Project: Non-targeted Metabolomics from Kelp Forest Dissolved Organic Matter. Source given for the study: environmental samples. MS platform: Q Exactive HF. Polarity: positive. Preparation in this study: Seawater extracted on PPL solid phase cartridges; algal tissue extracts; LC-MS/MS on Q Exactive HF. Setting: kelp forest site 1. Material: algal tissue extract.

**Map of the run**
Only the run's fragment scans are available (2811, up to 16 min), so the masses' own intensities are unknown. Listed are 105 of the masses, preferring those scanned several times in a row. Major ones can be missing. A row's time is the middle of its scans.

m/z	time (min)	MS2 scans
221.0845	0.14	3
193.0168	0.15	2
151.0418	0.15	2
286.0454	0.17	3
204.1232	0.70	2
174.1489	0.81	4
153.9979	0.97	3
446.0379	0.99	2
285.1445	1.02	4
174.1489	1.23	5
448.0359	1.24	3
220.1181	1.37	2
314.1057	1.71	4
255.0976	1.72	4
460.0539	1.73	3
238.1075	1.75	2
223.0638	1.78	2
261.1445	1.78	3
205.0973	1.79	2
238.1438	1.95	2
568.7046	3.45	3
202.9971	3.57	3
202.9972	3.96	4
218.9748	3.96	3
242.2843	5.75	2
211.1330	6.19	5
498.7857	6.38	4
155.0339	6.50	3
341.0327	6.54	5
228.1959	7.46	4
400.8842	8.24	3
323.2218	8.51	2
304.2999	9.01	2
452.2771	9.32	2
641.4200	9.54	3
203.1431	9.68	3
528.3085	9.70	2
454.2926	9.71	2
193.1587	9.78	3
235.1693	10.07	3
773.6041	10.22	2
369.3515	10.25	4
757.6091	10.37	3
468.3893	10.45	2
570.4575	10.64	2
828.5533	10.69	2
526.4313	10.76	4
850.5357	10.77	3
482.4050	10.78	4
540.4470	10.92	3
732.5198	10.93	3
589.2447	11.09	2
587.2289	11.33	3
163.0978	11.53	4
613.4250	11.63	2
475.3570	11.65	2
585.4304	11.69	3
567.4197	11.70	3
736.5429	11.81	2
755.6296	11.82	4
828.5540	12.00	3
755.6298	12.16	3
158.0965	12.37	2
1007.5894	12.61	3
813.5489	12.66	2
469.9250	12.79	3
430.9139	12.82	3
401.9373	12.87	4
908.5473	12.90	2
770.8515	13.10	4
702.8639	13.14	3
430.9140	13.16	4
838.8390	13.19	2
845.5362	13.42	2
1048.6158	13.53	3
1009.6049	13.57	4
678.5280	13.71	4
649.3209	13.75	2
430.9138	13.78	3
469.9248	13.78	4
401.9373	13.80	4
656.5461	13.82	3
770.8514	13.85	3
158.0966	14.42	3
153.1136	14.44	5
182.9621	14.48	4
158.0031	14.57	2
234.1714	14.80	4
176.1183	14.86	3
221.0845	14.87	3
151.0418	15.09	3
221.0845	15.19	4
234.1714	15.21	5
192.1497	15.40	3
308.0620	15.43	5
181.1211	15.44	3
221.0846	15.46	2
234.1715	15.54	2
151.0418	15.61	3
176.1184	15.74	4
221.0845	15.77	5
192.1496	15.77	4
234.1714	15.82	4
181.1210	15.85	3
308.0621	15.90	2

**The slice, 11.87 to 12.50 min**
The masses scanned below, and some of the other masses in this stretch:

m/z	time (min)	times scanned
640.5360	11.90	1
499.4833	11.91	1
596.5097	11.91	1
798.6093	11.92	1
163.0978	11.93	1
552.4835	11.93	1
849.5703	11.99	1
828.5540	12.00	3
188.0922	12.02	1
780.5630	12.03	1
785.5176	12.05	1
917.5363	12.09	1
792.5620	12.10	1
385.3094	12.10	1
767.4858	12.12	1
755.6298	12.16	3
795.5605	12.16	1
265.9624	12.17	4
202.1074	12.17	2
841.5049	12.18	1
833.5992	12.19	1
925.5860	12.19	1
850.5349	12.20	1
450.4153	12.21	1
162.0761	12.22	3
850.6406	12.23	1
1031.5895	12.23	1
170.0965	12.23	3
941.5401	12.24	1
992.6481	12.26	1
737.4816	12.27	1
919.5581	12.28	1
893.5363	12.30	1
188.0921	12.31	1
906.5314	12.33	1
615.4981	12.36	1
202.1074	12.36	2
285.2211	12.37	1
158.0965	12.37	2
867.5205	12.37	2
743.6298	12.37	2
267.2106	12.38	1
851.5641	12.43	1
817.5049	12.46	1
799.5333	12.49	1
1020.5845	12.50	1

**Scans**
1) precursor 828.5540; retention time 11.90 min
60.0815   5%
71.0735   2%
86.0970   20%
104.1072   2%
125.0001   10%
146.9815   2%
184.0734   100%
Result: PC 40:9, C48H78NO8P, [M+H]+; phosphatidylcholine by its class-specific fragments. Sum composition; the individual chains are not resolved.
Fragment ions: 60.0815 C3H10N+; 86.0970 C5H12N+; 125.0001 C2H6O4P+; 184.0734 C5H15NO4P+

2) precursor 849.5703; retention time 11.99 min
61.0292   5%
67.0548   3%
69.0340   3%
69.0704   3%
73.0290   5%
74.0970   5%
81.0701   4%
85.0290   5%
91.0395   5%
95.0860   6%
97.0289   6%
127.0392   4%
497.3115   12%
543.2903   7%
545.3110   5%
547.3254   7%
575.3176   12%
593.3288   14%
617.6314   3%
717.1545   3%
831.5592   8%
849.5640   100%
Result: Low-mass fragments fit 127.0392 C6H7O3+, 97.0289 C5H5O2+, 95.0860 C7H11+, 91.0395 C3H7O3+, 85.0290 C4H5O2+, 81.0701 C6H9+, 74.0970 C4H12N+, 73.0290 C3H5O2+, 69.0704 C5H9+, 69.0340 C4H5O+, 67.0548 C5H7+.

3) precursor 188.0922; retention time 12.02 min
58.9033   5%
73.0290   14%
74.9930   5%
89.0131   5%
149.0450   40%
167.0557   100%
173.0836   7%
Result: Reads as siloxane background ion.

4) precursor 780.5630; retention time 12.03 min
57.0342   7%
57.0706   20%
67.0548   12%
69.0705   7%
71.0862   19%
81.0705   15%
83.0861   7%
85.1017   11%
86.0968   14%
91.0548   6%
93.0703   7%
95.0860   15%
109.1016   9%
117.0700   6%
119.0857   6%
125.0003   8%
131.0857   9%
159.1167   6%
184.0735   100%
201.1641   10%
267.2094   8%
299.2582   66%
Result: Low-mass fragments fit 159.1167 C12H15+, 131.0857 C10H11+, 119.0857 C9H11+, 117.0700 C9H9+, 109.1016 C8H13+, 95.0860 C7H11+, 93.0703 C7H9+, 91.0548 C7H7+, 86.0968 C5H12N+, 85.1017 C6H13+, 83.0861 C6H11+, 81.0705 C6H9+, 71.0862 C5H11+, 67.0548 C5H7+.

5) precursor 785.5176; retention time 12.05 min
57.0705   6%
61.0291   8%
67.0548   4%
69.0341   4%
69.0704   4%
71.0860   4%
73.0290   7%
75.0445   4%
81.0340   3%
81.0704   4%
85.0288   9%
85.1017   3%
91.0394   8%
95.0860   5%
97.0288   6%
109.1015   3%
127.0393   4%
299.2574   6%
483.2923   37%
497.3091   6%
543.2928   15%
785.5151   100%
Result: Low-mass fragments fit 127.0393 C6H7O3+, 109.1015 C8H13+, 97.0288 C5H5O2+, 95.0860 C7H11+, 91.0394 C3H7O3+, 85.1017 C6H13+, 85.0288 C4H5O2+, 81.0704 C6H9+, 81.0340 C5H5O+, 75.0445 C3H7O2+, 73.0290 C3H5O2+, 71.0860 C5H11+, 69.0704 C5H9+, 69.0341 C4H5O+, 67.0548 C5H7+.

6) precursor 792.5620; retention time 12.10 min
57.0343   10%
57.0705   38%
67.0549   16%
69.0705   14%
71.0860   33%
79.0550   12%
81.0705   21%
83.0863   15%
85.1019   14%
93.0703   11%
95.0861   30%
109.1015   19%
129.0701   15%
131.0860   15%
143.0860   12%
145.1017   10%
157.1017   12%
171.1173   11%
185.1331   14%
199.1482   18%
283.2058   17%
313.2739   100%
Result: Low-mass fragments fit 171.1173 C13H15+, 157.1017 C12H13+, 145.1017 C11H13+, 143.0860 C11H11+, 131.0860 C10H11+, 129.0701 C10H9+, 109.1015 C8H13+, 95.0861 C7H11+, 93.0703 C7H9+, 81.0705 C6H9+, 71.0860 C5H11+.

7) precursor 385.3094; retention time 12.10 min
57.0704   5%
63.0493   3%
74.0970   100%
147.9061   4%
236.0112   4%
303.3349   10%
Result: Low-mass fragments fit 74.0970 C4H12N+, 57.0704 C4H9+.

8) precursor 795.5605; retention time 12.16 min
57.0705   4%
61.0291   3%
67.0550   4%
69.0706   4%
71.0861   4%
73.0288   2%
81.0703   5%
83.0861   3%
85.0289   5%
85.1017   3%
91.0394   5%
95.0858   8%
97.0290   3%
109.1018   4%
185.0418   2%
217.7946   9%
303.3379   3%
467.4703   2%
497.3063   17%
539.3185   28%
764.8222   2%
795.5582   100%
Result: Ion C43H80NaO11+, likely [M+Na]+ of C43H80O11; structure open.

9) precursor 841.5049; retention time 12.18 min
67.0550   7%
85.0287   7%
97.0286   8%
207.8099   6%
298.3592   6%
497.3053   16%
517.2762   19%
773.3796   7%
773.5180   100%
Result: Low-mass fragments fit 97.0286 C5H5O2+, 85.0287 C4H5O2+.

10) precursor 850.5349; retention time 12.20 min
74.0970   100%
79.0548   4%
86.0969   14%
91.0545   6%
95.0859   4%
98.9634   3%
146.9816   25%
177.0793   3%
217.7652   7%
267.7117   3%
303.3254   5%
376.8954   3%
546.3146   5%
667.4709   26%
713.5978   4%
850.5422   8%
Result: Ion C48H78NNaO8P+, likely [M+Na]+ of C48H78NO8P; structure open. A better scan would help confirm this.
Fragment ions: 74.0970 C4H12N+; 79.0548 C6H7+; 86.0969 C5H12N+; 91.0545 C7H7+; 95.0859 C7H11+; 146.9816 C2H5NaO4P+; 850.5422 C48H78NNaO8P+ precursor

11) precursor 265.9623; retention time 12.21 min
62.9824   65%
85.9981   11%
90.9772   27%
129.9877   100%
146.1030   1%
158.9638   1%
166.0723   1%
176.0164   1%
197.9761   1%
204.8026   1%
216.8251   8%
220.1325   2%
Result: Reads as inorganic or metal-containing ion.

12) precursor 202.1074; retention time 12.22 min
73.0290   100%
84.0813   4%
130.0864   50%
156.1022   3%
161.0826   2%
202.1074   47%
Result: Ion formula C9H16NO4+; adduct and structure open.
Fragment ions: 73.0290 C3H5O2+; 130.0864 C6H12NO2+; 202.1074 C9H16NO4+ precursor

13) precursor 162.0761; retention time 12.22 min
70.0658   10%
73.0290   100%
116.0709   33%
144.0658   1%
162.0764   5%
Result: Ion formula C6H12NO4+; adduct and structure open.
Fragment ions: 70.0658 C4H8N+; 73.0290 C3H5O2+; 116.0709 C5H10NO2+; 162.0764 C6H12NO4+ precursor

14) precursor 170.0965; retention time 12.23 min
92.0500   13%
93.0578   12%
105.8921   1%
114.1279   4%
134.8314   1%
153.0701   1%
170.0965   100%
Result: Ion formula C12H12N+; adduct and structure open. Class: Benzene and substituted derivatives.
Fragment ions: 92.0500 C6H6N+; 93.0578 C6H7N+•; 153.0701 C12H9+; 170.0965 C12H12N+ precursor

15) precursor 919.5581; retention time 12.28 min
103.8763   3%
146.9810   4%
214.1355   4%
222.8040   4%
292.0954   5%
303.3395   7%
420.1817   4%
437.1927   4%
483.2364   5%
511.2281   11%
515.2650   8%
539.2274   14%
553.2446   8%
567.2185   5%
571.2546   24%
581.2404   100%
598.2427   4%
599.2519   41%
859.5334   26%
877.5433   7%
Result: Best ion formula, uncertain: C55H75N4O8+.
Fragment ions: 437.1927 C21H29N2O8+; 511.2281 C36H31O3+; 539.2274 C28H33N3O8+•; 553.2446 C32H33N4O5+; 581.2404 C33H33N4O6+; 599.2519 C33H35N4O7+

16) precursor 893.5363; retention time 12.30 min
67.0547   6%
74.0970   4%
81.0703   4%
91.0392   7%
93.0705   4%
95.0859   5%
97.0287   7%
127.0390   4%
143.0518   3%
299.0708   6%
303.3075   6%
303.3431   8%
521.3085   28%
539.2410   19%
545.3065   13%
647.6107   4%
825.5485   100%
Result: Low-mass fragments fit 97.0287 C5H5O2+, 91.0392 C3H7O3+, 67.0547 C5H7+.

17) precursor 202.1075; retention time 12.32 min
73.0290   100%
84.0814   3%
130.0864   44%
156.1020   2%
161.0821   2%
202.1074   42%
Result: Ion formula C9H16NO4+; adduct and structure open.
Fragment ions: 73.0290 C3H5O2+; 130.0864 C6H12NO2+; 202.1074 C9H16NO4+ precursor

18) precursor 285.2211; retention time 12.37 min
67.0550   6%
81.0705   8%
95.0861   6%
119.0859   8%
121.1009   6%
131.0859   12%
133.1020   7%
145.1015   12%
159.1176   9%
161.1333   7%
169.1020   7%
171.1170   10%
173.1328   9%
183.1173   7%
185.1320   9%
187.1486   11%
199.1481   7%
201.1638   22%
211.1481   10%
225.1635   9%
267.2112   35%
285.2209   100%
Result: Ion formula C20H29O+; adduct and structure open.
Fragment ions: 67.0550 C5H7+; 81.0705 C6H9+; 95.0861 C7H11+; 119.0859 C9H11+; 121.1009 C9H13+; 131.0859 C10H11+; 133.1020 C10H13+; 145.1015 C11H13+; 159.1176 C12H15+; 161.1333 C12H17+; 169.1020 C13H13+; 171.1170 C13H15+; 173.1328 C13H17+; 183.1173 C14H15+; 185.1320 C14H17+; 187.1486 C14H19+; 199.1481 C15H19+; 201.1638 C15H21+; 211.1481 C16H19+; 225.1635 C17H21+; 267.2112 C20H27+; 285.2209 C20H29O+ precursor

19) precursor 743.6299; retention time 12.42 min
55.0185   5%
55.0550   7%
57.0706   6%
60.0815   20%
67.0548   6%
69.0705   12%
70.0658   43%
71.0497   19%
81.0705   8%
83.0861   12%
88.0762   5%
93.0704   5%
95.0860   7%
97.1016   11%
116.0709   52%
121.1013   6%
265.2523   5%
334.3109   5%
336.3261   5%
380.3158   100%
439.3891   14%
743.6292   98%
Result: Formula candidates: C46H83N2O5+ 0.34. Low-mass fragments fit 121.1013 C9H13+, 116.0709 C5H10NO2+, 97.1016 C7H13+, 95.0860 C7H11+, 93.0704 C7H9+, 88.0762 C4H10NO+, 83.0861 C6H11+, 81.0705 C6H9+, 71.0497 C4H7O+, 70.0658 C4H8N+, 67.0548 C5H7+.

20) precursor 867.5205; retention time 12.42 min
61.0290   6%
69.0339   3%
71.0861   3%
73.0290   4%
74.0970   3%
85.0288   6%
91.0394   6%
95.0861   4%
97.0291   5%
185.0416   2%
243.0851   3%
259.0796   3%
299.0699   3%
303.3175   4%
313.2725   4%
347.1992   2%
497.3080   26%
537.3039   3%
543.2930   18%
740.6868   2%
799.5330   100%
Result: Low-mass fragments fit 97.0291 C5H5O2+, 91.0394 C3H7O3+, 85.0288 C4H5O2+, 61.0290 C2H5O2+.

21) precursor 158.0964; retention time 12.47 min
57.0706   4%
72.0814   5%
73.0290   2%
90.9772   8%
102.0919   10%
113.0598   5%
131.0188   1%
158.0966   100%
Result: Unassigned.

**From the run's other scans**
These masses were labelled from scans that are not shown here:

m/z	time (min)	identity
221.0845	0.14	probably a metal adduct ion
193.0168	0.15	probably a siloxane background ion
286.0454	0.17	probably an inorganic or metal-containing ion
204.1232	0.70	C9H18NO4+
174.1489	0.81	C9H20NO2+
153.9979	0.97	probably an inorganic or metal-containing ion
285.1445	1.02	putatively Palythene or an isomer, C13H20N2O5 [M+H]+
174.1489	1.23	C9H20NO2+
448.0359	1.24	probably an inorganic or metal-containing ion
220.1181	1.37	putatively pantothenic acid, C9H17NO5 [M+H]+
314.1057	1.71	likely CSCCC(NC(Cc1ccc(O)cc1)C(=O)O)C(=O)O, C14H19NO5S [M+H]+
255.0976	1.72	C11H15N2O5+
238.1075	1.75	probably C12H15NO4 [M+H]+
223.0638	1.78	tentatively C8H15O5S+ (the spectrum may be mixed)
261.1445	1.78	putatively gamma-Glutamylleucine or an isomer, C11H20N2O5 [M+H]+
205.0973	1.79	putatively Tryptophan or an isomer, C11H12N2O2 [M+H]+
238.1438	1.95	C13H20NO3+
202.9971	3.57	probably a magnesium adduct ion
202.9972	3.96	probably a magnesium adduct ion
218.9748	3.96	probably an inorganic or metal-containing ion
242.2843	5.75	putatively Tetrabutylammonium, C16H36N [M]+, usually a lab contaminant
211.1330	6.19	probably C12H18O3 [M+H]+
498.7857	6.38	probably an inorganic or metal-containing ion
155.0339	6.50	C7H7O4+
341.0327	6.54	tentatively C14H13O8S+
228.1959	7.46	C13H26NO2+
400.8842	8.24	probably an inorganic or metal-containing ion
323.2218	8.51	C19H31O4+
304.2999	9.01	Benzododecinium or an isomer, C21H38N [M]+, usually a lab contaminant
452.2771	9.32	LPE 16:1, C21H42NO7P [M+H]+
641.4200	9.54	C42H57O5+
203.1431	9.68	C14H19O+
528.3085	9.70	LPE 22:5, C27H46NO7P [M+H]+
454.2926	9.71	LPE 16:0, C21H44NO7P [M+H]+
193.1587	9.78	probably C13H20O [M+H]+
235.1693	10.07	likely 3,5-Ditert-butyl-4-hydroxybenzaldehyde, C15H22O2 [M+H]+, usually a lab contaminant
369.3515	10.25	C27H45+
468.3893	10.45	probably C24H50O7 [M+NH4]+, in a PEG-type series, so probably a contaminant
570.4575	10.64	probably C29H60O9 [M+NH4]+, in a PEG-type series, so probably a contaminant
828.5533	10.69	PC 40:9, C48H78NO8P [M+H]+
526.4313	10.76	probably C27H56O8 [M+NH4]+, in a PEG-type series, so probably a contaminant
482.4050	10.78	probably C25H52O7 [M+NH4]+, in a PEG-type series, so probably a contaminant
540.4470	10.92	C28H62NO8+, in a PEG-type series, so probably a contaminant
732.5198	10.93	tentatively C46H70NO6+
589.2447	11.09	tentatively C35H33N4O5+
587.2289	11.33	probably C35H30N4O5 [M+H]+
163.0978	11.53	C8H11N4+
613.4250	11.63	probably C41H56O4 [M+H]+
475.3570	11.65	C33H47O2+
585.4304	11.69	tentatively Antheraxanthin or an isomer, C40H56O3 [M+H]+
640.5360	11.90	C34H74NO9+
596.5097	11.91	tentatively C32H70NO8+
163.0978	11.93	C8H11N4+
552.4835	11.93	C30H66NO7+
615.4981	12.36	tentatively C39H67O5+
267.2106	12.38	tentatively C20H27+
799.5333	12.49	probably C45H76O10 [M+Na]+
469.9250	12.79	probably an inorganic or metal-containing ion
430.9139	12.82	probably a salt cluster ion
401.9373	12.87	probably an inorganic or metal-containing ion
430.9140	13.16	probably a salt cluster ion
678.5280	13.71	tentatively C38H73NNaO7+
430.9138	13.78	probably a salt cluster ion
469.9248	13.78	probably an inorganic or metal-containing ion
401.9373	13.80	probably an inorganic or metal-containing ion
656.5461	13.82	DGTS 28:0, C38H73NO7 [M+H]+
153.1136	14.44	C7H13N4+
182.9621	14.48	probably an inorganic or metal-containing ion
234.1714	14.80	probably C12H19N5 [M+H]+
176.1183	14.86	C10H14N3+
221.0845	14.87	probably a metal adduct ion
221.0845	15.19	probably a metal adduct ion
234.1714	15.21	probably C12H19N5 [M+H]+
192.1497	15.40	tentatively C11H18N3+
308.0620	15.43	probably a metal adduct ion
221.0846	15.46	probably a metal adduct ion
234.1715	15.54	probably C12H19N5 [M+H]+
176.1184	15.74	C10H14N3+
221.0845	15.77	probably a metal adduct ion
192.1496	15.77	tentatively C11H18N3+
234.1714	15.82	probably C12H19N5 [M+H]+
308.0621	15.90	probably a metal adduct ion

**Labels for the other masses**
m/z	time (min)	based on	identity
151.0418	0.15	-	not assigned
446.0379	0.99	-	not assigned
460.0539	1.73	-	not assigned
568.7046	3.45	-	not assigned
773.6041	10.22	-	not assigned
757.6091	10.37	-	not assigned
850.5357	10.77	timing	probably [M+Na]+ of the molecule that gives 828.5533 (PC 40:9)
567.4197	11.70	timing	probably [M+H-H2O]+ of the molecule that gives 585.4304 (tentatively Antheraxanthin or an isomer)
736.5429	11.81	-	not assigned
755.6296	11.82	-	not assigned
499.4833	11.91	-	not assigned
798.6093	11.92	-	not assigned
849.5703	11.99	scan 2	not assigned
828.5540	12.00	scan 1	PC 40:9, C48H78NO8P [M+H]+
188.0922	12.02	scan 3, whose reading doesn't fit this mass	not assigned
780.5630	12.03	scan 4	not assigned
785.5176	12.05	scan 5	not assigned
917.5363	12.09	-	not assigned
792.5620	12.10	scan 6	not assigned
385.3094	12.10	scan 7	not assigned
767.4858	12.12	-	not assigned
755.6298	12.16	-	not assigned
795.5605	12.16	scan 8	probably C43H80O11 [M+Na]+
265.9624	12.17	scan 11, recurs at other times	probably an inorganic or metal-containing ion (perhaps background, or a peak's tail)
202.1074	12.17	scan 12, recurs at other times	C9H16NO4+ (perhaps background, or a peak's tail)
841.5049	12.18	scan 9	not assigned
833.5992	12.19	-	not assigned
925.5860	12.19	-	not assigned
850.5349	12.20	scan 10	probably C48H78NO8P [M+Na]+
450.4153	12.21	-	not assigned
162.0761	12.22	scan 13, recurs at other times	C6H12NO4+ (perhaps background, or a peak's tail)
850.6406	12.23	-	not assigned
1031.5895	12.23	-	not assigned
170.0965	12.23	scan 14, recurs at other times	C12H12N+ (perhaps background, or a peak's tail)
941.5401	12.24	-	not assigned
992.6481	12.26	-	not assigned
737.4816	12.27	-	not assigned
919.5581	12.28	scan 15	tentatively C55H75N4O8+
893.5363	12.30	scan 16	not assigned
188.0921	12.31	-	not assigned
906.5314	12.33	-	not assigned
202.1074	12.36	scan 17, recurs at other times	C9H16NO4+ (perhaps background, or a peak's tail)
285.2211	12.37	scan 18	C20H29O+
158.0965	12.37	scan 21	not assigned
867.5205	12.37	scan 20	not assigned
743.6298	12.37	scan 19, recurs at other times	not assigned (perhaps background, or a peak's tail)
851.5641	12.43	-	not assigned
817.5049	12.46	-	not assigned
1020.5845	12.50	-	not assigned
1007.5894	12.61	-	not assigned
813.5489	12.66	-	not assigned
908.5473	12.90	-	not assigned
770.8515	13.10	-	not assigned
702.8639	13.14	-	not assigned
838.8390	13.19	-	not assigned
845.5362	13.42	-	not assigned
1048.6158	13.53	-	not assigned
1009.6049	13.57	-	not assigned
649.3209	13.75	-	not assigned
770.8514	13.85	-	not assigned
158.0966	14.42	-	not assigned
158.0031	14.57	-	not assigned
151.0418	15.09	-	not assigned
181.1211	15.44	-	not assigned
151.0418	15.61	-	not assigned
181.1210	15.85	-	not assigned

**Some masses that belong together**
- At 10.69 min, 2 masses probably come from one molecule, PC 40:9 (C48H78NO8P): 828.5533 [M+H]+ and 850.5357 [M+Na]+.
- At 11.69 min, 2 masses probably come from one molecule, tentatively Antheraxanthin or an isomer (C40H56O3): 585.4304 [M+H]+ and 567.4197 [M+H-H2O]+.